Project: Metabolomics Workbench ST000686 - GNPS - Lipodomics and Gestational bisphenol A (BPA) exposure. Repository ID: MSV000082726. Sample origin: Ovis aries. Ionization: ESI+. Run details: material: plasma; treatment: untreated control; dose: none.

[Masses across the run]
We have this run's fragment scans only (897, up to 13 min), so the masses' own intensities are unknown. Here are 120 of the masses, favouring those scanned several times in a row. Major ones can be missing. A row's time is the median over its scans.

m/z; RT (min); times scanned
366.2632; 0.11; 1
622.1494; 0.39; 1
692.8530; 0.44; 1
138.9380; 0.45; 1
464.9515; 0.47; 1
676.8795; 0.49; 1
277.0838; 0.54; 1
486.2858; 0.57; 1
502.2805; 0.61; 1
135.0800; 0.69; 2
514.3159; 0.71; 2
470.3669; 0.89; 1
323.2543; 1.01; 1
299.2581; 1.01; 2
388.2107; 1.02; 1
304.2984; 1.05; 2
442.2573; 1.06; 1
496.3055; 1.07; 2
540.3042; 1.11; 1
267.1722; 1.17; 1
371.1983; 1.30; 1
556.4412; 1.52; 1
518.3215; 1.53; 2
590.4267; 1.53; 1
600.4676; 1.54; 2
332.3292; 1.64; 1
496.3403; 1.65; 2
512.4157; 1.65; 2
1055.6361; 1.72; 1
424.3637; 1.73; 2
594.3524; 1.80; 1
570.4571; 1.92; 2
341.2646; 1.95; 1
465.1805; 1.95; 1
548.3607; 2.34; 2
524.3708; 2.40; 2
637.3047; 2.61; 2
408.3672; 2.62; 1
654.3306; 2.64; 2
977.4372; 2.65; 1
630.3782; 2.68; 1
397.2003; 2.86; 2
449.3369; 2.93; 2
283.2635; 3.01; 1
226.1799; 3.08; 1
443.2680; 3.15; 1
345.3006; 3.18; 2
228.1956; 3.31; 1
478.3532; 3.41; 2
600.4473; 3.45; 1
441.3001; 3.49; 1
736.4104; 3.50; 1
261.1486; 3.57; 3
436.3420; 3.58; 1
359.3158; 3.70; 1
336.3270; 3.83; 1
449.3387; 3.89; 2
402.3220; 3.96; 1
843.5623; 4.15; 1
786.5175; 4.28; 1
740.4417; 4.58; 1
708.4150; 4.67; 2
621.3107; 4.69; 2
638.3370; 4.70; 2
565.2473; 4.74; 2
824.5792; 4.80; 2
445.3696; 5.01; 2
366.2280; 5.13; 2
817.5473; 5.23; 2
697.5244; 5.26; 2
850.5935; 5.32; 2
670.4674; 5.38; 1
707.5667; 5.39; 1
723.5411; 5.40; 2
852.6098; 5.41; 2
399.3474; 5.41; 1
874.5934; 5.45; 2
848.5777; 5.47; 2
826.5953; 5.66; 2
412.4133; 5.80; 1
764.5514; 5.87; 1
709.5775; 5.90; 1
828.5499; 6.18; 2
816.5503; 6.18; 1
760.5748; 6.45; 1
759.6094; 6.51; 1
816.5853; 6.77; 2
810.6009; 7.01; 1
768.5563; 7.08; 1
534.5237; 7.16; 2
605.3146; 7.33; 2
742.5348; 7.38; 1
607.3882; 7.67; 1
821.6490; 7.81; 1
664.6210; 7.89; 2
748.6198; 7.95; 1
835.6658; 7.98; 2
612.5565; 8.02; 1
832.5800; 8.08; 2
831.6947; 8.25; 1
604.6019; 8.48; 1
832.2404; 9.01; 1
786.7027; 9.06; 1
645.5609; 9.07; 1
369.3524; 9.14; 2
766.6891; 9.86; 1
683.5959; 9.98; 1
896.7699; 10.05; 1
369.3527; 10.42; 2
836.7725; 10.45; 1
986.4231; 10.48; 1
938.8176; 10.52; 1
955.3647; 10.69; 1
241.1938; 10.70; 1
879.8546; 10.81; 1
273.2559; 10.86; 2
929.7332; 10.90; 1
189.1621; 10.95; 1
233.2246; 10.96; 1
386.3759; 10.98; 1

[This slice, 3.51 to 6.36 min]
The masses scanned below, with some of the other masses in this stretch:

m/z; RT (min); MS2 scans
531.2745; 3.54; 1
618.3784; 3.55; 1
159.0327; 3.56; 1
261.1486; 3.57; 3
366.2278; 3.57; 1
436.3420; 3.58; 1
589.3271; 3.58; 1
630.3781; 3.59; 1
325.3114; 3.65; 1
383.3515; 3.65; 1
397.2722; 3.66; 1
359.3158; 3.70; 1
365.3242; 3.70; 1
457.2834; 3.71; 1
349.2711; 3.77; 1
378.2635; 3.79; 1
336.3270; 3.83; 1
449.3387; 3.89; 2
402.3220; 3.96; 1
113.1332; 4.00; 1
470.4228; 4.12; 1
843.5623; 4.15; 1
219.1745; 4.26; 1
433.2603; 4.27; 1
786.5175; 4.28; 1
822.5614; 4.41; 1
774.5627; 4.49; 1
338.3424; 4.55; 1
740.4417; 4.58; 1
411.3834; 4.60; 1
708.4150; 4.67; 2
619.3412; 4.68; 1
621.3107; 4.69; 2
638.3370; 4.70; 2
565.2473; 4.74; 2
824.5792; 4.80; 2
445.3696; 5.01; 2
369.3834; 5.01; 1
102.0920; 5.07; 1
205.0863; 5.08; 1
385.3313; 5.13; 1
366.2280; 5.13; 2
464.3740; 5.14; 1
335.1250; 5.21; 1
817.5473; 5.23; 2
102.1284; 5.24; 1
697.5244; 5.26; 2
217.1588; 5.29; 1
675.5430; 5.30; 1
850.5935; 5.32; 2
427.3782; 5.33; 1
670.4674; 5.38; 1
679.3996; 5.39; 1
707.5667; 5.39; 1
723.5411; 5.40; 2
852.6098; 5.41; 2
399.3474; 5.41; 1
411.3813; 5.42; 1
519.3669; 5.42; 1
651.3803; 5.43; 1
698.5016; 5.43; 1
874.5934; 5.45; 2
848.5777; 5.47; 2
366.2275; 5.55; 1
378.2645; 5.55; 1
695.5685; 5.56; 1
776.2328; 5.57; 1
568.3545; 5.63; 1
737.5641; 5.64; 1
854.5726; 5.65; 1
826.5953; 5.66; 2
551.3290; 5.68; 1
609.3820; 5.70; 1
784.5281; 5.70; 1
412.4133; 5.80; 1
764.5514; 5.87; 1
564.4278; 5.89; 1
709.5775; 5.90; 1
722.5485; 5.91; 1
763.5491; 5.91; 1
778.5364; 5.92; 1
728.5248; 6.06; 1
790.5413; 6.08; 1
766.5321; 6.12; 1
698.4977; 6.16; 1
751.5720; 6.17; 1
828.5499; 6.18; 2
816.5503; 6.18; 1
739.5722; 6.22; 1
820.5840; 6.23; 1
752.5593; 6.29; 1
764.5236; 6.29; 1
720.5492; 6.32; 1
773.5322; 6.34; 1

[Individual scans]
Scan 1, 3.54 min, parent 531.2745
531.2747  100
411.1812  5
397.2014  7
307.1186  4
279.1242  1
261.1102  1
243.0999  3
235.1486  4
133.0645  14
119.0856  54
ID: Fragments with one fitting formula: 119.0856 C9H11+. Formula candidates: C33H39O6+ 0.44; C25H43N2O8S+ 0.09.

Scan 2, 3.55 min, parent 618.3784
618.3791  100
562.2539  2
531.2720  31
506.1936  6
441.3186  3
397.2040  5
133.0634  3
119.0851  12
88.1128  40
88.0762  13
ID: Fragments with one fitting formula: 119.0851 C9H11+, 88.1128 C5H14N+, 88.0762 C4H10NO+.

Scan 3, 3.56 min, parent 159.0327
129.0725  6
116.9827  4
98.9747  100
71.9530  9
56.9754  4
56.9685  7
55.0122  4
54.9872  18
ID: Reads as inorganic or metal-containing ion. Confidence 0.80.

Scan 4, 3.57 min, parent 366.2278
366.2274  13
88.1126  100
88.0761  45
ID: Formula candidates: C20H32NO5+ 0.76. Assuming C20H32NO5+: fragment formulas: 88.1126 C5H14N+, 88.0761 C4H10NO+.

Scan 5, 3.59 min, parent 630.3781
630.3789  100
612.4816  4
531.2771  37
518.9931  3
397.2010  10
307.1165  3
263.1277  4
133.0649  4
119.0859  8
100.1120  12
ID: Fragments with one fitting formula: 119.0859 C9H11+, 100.1120 C6H14N+.

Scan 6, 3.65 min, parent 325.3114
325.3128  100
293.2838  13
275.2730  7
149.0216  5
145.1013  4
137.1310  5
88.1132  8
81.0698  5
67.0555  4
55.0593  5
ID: Tentatively the lipid FA 20:1 methyl ester (C21H40O2, [M+H]+).

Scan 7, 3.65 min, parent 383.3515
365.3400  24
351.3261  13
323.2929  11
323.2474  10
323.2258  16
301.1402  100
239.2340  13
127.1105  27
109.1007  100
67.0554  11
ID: Tentative composition C24H47O3+. Confidence 0.81.
Assigned peaks:
- 365.3400 C24H45O2+ (loss of H2O)
- 351.3261 C23H43O2+ (loss of CH4O)
- 323.2929 C21H39O2+ (loss of C3H8O)
- 127.1105 C8H15O+
- 109.1007 C8H13+
- 67.0554 C5H7+
Possible structures for C24H46O3 [M+H]+ (probability):
- 0.04 CCC=CCC(O)CCOC(=O)CCCCCCCCCCCCCCC (in silico)
- 0.04 4-(oxolan-2-yl)butan-2-yl hexadecanoate, CCCCCCCCCCCCCCCC(=O)OC(C)CCC1CCCO1
- 0.03 CCCCCCCCCCCCCCCC(=O)OC1CCC(C)OC1(C)C (in silico)
- 0.89 none of these

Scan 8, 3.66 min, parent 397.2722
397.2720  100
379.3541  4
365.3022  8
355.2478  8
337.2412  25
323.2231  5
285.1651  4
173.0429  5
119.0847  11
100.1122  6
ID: Ion formula C21H42KO4+; adduct and structure open. Another ion of the same compound would help confirm this.

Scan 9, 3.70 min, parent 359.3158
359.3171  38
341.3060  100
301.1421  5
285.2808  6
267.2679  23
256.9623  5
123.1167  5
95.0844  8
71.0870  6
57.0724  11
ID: Tentative: MG 18:0 (C21H42O4, [M+H]+). The spectrum gives chain length, not branching or attachment site. (monoacylglycerol).
Assigned peaks:
- 359.3171 C21H43O4+ precursor
- 341.3060 C21H41O3+ (loss of H2O)
- 285.2808 C18H37O2+ (loss of C3H6O2)
- 267.2679 C18H35O+ (loss of C3H8O3)
- 123.1167 C9H15+
- 95.0844 C7H11+

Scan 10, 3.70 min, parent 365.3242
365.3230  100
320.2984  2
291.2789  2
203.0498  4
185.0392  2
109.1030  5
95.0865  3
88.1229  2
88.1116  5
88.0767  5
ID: Fragments with one fitting formula: 95.0865 C7H11+, 88.1116 C5H14N+, 88.0767 C4H10NO+.

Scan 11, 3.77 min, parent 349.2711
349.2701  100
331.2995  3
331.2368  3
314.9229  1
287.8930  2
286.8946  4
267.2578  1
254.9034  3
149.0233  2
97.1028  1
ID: Not annotated.

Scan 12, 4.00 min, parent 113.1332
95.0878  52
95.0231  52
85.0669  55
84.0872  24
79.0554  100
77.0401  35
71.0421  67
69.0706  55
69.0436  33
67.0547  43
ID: Fragments with one fitting formula: 69.0706 C5H9+.

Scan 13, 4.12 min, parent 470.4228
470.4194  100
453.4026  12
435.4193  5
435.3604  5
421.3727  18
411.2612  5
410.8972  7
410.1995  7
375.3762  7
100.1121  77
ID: Tentative composition C28H56NO4+. This scan alone may not settle the call. Confidence 0.89.
Assigned peaks:
- 470.4194 C28H56NO4+ precursor
- 100.1121 C6H14N+
Possible structures for C28H55NO4 [M+H]+ (probability):
- 0.05 CCCCCCCCCCCCCCCCCCOC(=O)C(CC(C)C)N(C)C(=O)OCC
- 0.05 CCCCCCCCCCCCCCCCCOC(=O)C(CC(C)C)N(C)C(=O)OCCC
- 0.04 CCCCCCCCCCCCCCCOC(=O)C(CC(C)C)N(C)C(=O)OCC(C)(C)C
- 0.04 CCCCCCCCCCCCCCCCOC(=O)C(CC(C)C)N(C)C(=O)OCC(C)C
- 0.03 CCCCCCCCCCCCCCCCOC(=O)C(CC(C)C)N(C)C(=O)OCCCC
- 0.79 none of these

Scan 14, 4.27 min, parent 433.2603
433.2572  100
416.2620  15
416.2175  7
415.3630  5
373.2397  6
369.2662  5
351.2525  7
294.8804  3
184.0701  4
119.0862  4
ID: Mass differences fit C2H4O2 to 373.2397. Fragments with one fitting formula: 119.0862 C9H11+.

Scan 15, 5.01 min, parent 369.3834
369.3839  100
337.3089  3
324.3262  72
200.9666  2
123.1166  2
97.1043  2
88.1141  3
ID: Ion C23H49N2O+, likely [M+H]+ of C23H48N2O; structure open. Confidence 0.82.
Assigned peaks:
- 369.3839 C23H49N2O+ precursor
- 324.3262 C21H42NO+ (loss of C2H7N)
Possible structures for C23H48N2O [M+H]+ (probability):
- 0.45 Stearamidopropyl dimethylamine, CCCCCCCCCCCCCCCCCC(=O)NCCCN(C)C
- 0.07 N-[4-(dimethylamino)butyl]heptadecanamide, CCCCCCCCCCCCCCCCC(=O)NCCCCN(C)C
- 0.05 N-[3-(dimethylamino)propyl]-16-methylheptadecanamide, CC(C)CCCCCCCCCCCCCCC(=O)NCCCN(C)C
- 0.43 none of these

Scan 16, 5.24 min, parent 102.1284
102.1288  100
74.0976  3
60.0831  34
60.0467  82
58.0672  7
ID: Tentative composition C6H16N+.

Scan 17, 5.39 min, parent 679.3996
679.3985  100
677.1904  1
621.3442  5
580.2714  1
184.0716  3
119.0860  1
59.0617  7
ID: Fragments with one fitting formula: 119.0860 C9H11+, 59.0617 C2H7N2+.

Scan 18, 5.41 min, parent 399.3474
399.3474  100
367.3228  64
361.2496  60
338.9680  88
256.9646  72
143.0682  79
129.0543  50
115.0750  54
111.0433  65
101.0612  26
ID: Ion formula C24H47O4+; adduct and structure open.

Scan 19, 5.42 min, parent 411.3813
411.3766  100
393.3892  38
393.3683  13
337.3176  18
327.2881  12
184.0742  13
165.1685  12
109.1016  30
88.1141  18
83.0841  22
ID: Mass differences fit H2O to 393.3683. Fragments with one fitting formula: 109.1016 C8H13+.

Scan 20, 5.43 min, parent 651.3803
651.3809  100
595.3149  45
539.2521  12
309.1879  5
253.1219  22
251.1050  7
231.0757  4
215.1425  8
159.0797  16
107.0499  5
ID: Mass differences fit C4H8 to 595.3149. Fragments with one fitting formula: 107.0499 C7H7O+.

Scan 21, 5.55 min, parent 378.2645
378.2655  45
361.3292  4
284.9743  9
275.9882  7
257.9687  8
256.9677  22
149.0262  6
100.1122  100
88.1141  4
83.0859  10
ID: Ion C22H36NO4+, likely [M+H]+ of C22H35NO4; structure open. Confidence 0.83. Likely class: Benzene and substituted derivatives.
Assigned peaks:
- 378.2655 C22H36NO4+ precursor
- 100.1122 C6H14N+
- 83.0859 C6H11+

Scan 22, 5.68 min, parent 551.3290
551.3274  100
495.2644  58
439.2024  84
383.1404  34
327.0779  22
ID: [M+H]+ of C34H47O4P; best candidate, uncertain: bis(2,4-ditert-butylphenyl) phenyl phosphate, CC(C)(C)c1ccc(OP(=O)(Oc2ccccc2)Oc2ccc(C(C)(C)C)cc2C(C)(C)C)c(C(C)(C)C)c1. Confidence 0.55. Likely class: Organic phosphoric acids and derivatives.
Assigned peaks:
- 551.3274 C34H48O4P+ precursor
- 495.2644 C30H40O4P+ (loss of C4H8)
- 439.2024 C26H32O4P+ (loss of C8H16)
- 383.1404 C22H24O4P+ (loss of C12H24)
- 327.0779 C18H16O4P+
Possible structures for C34H47O4P [M+H]+ (probability):
- 0.55 bis(2,4-ditert-butylphenyl) phenyl phosphate, CC(C)(C)c1ccc(OP(=O)(Oc2ccccc2)Oc2ccc(C(C)(C)C)cc2C(C)(C)C)c(C(C)(C)C)c1
- 0.45 none of these

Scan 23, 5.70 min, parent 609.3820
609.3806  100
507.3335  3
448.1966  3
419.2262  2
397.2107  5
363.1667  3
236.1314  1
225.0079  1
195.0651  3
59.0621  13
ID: Tentative composition C36H54N2O4P+. Another ion of the same compound would help confirm this.

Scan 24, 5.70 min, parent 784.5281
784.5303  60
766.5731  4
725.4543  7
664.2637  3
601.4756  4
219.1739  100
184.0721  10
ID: Ion C48H70N3O6+, likely [M+H]+ of C48H69N3O6; structure open. Confidence 0.74. Likely class: Benzene and substituted derivatives.
Assigned peaks:
- 784.5303 C48H70N3O6+ precursor
- 725.4543 C45H61N2O6+ (loss of C3H9N)
- 219.1739 C15H23O+

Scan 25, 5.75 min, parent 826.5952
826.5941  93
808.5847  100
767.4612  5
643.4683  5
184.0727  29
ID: Ion C46H85NO9P+, likely [M+H]+ of C46H84NO9P; structure open. Confidence 0.79. Likely class: Glycerophospholipids. This scan alone may not settle the call.
Assigned peaks:
- 826.5941 C46H85NO9P+ precursor
- 808.5847 C46H83NO8P+ (loss of H2O)
- 643.4683 C36H68O7P+ (loss of C10H17NO2)
- 184.0727 C5H15NO4P+

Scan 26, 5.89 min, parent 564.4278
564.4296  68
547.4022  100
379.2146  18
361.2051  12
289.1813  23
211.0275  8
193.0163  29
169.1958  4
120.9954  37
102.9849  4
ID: Tentatively Propanoic acid, 3,3'-sulfonylbis-, didodecyl ester, CCCCCCCCCCCCOC(=O)CCS(=O)(=O)CCC(=O)OCCCCCCCCCCCC or a related isomer (C30H58O6S, [M+NH4]+). Confidence 0.61.
Assigned peaks:
- 564.4296 C30H62NO6S+ precursor
- 547.4022 C30H59O6S+ (loss of NH3)
- 379.2146 C18H35O6S+ (loss of C12H27N)
- 211.0275 C6H11O6S+
- 193.0163 C6H9O5S+
- 120.9954 C3H5O3S+

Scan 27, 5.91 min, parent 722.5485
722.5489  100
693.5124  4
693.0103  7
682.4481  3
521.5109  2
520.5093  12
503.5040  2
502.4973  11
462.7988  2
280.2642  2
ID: Tentative composition C40H78NNaO6P+. Another ion of the same compound would help confirm this. Confidence 0.85.
Assigned peaks:
- 722.5489 C40H78NNaO6P+ precursor
- 280.2642 C18H34NO+

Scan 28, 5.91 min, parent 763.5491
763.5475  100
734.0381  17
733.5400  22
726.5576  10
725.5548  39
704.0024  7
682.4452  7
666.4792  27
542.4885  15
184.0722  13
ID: Mass differences fit CH2O to 733.5400.

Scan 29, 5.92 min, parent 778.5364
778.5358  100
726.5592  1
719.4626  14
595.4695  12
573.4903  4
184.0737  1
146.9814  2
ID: Tentative composition C42H78NNaO8P+. Confidence 0.51. Likely class: Glycerophospholipids.
Assigned peaks:
- 778.5358 C42H78NNaO8P+ precursor
- 719.4626 C39H69NaO8P+ (loss of C3H9N)
- 146.9814 C2H5NaO4P+

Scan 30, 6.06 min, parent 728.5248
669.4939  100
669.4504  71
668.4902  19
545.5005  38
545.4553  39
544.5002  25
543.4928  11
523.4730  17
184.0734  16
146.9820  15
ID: Tentative composition C38H76NNaO8P+. Another ion of the same compound would help confirm this. Confidence 0.66.
Assigned peaks:
- 669.4504 C35H67NaO8P+ (loss of C3H9N)
- 146.9820 C2H5NaO4P+

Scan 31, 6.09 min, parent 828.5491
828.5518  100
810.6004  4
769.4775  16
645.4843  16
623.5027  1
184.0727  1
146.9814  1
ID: Ion C46H80NNaO8P+, likely [M+Na]+ of C46H80NO8P; structure open. Confidence 0.87. Likely class: Glycerophospholipids.
Assigned peaks:
- 828.5518 C46H80NNaO8P+ precursor
- 769.4775 C43H71NaO8P+ (loss of C3H9N)
- 146.9814 C2H5NaO4P+

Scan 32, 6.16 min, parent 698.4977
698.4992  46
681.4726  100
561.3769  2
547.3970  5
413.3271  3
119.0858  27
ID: Tentative composition C42H68NO7+. Confidence 0.58.
Assigned peaks:
- 698.4992 C42H68NO7+ precursor
- 681.4726 C42H65O7+ (loss of NH3)
- 547.3970 C33H55O6+ (loss of C9H13NO)
- 119.0858 C9H11+
Possible structures for C42H64O7 [M+NH4]+ (probability):
- 0.14 CCCCCCCCCCCCCCCCCC(=O)OCC(O)C1OC(c2ccc(C)c(C)c2)OC2COC(c3ccc(C)c(C)c3)OC21
- 0.86 none of these

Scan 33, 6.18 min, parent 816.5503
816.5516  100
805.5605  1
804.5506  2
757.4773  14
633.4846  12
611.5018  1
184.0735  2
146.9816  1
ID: Ion C45H80NNaO8P+, likely [M+Na]+ of C45H80NO8P; structure open. Confidence 0.87. Likely class: Glycerophospholipids.
Assigned peaks:
- 816.5516 C45H80NNaO8P+ precursor
- 757.4773 C42H71NaO8P+ (loss of C3H9N)
- 146.9816 C2H5NaO4P+

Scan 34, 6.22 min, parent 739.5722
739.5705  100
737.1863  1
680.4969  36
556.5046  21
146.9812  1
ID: Ion C40H81N2NaO6P+, likely [M+Na]+ of C40H81N2O6P; structure open. Confidence 0.89. Likely class: Sphingolipids.
Assigned peaks:
- 739.5705 C40H81N2NaO6P+ precursor
- 680.4969 C37H72NNaO6P+ (loss of C3H9N)

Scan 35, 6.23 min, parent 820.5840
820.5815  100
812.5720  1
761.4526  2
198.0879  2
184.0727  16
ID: Tentative composition C47H83NO8P+.
Assigned peaks:
- 820.5815 C47H83NO8P+ precursor
- 198.0879 C6H17NO4P+
- 184.0727 C5H15NO4P+

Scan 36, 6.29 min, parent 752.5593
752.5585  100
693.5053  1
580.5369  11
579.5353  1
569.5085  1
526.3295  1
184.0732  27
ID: Tentative composition C43H79NO7P+. Confidence 0.81. Likely class: Glycerophospholipids.
Assigned peaks:
- 752.5585 C43H79NO7P+ precursor
- 579.5353 C37H71O4+ (loss of C6H8NO3P)
- 184.0732 C5H15NO4P+

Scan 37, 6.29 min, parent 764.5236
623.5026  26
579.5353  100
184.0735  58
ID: Ion formula C43H75NO8P+; adduct and structure open. Confidence 0.93. Likely class: Glycerophospholipids. This scan alone may not settle the call.
Assigned peaks:
- 623.5026 C41H67O4+ (loss of C2H8NO4P)
- 579.5353 C37H71O4+ (loss of C6H4NO4P)
- 184.0735 C5H15NO4P+

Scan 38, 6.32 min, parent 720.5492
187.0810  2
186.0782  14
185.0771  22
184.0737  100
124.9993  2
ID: Probably PC 31:0, C39H78NO8P, as [M+H]+. This scan alone may not settle the call. Confidence 0.85.
Assigned peaks:
- 184.0737 C5H15NO4P+

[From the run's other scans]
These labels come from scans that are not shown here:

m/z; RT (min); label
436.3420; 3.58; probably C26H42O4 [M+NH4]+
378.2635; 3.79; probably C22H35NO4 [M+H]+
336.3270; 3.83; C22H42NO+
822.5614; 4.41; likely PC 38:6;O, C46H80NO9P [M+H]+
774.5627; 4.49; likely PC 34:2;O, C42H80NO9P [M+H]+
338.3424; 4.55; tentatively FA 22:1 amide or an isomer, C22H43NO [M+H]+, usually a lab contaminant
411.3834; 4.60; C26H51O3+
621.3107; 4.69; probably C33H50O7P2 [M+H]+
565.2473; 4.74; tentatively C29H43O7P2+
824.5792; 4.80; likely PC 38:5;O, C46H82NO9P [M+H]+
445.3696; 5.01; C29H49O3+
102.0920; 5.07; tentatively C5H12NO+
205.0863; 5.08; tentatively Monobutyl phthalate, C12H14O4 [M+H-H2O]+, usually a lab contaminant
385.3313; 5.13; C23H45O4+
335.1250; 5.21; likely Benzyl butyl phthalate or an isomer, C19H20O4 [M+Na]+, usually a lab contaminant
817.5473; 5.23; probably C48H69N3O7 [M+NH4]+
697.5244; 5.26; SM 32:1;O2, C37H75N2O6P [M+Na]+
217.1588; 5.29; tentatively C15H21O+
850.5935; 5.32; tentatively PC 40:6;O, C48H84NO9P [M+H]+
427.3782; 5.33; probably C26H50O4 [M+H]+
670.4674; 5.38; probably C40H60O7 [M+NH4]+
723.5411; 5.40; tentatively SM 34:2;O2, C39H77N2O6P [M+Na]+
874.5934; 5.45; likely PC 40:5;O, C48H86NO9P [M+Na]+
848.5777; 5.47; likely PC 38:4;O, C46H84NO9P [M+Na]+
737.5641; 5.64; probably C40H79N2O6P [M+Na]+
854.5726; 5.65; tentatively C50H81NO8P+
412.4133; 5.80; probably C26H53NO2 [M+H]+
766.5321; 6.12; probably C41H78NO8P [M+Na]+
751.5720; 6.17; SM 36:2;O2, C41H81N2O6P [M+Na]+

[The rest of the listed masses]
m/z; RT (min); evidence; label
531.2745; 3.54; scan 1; unknown
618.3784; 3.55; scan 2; unknown
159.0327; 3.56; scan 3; probably an inorganic or metal-containing ion
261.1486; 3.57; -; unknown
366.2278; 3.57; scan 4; unknown
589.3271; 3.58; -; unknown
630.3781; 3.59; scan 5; unknown
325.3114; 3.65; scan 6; tentatively FA 20:1 methyl ester, C21H40O2 [M+H]+
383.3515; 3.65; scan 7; tentatively C24H47O3+
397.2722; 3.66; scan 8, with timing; probably [M+K]+ of the molecule that gives 359.3158 (tentatively MG 18:0 or an isomer)
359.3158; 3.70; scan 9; tentatively MG 18:0 or an isomer, C21H42O4 [M+H]+
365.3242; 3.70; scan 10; unknown
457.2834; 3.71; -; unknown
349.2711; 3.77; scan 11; unknown
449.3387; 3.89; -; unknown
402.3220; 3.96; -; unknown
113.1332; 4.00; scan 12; unknown
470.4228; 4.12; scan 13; tentatively C28H56NO4+
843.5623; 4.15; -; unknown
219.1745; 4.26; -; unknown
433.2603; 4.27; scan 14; unknown
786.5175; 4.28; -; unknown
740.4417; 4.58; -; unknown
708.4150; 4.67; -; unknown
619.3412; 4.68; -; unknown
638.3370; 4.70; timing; probably [M+NH4]+ of the molecule that gives 621.3107 (C33H50O7P2)
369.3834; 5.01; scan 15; probably C23H48N2O [M+H]+
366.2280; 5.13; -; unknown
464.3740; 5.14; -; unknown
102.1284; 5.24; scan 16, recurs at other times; tentatively C6H16N+ (perhaps background, or a peak's tail)
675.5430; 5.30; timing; probably [M+H]+ of the molecule that gives 697.5244 (SM 32:1;O2)
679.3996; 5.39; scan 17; unknown
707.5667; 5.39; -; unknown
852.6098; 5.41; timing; probably [M+H]+ of the molecule that gives 874.5934 (likely PC 40:5;O)
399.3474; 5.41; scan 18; probably C24H47O4+
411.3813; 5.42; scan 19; unknown
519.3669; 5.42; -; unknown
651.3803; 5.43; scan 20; unknown
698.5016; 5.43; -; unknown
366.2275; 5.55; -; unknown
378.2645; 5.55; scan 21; probably C22H35NO4 [M+H]+
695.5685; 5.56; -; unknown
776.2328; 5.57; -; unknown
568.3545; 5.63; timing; probably [M+NH4]+ of the molecule that gives 551.3290 (tentatively bis(2,4-ditert-butylphenyl) phenyl phosphate), usually a lab contaminant
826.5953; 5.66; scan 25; probably C46H84NO9P [M+H]+
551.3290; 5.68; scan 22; tentatively bis(2,4-ditert-butylphenyl) phenyl phosphate, C34H47O4P [M+H]+, usually a lab contaminant
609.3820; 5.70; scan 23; tentatively C36H54N2O4P+
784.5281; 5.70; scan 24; probably C48H69N3O6 [M+H]+
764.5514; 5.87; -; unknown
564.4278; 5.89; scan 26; tentatively Propanoic acid, 3,3'-sulfonylbis-, didodecyl ester or an isomer, C30H58O6S [M+NH4]+, usually a lab contaminant
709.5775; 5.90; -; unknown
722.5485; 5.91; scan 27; tentatively C40H78NNaO6P+
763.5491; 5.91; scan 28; unknown
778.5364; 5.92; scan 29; tentatively C42H78NNaO8P+
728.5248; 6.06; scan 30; tentatively C38H76NNaO8P+
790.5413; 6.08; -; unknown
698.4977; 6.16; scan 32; tentatively C42H68NO7+
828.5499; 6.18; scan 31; probably C46H80NO8P [M+Na]+
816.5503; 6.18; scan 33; probably C45H80NO8P [M+Na]+
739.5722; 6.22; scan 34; probably C40H81N2O6P [M+Na]+
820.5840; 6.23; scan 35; tentatively C47H83NO8P+
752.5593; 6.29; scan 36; tentatively C43H79NO7P+
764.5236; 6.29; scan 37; probably C43H75NO8P+
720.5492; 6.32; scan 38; likely PC 31:0, C39H78NO8P [M+H]+
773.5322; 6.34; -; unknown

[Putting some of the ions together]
- At 3.70 min, 2 masses probably come from one molecule, tentatively MG 18:0 or an isomer (C21H42O4): 359.3158 [M+H]+ and 397.2722 [M+K]+.
- At 4.69 min, 2 masses probably come from one molecule, C33H50O7P2: 621.3107 [M+H]+ and 638.3370 [M+NH4]+.
- At 5.26 min, 2 masses probably come from one molecule, SM 32:1;O2 (C37H75N2O6P): 697.5244 [M+Na]+ and 675.5430 [M+H]+.
- At 5.45 min, 2 masses probably come from one molecule, likely PC 40:5;O (C48H86NO9P): 874.5934 [M+Na]+ and 852.6098 [M+H]+.
- At 5.68 min, 2 masses probably come from one molecule, tentatively bis(2,4-ditert-butylphenyl) phenyl phosphate (C34H47O4P), usually a lab contaminant: 551.3290 [M+H]+ and 568.3545 [M+NH4]+.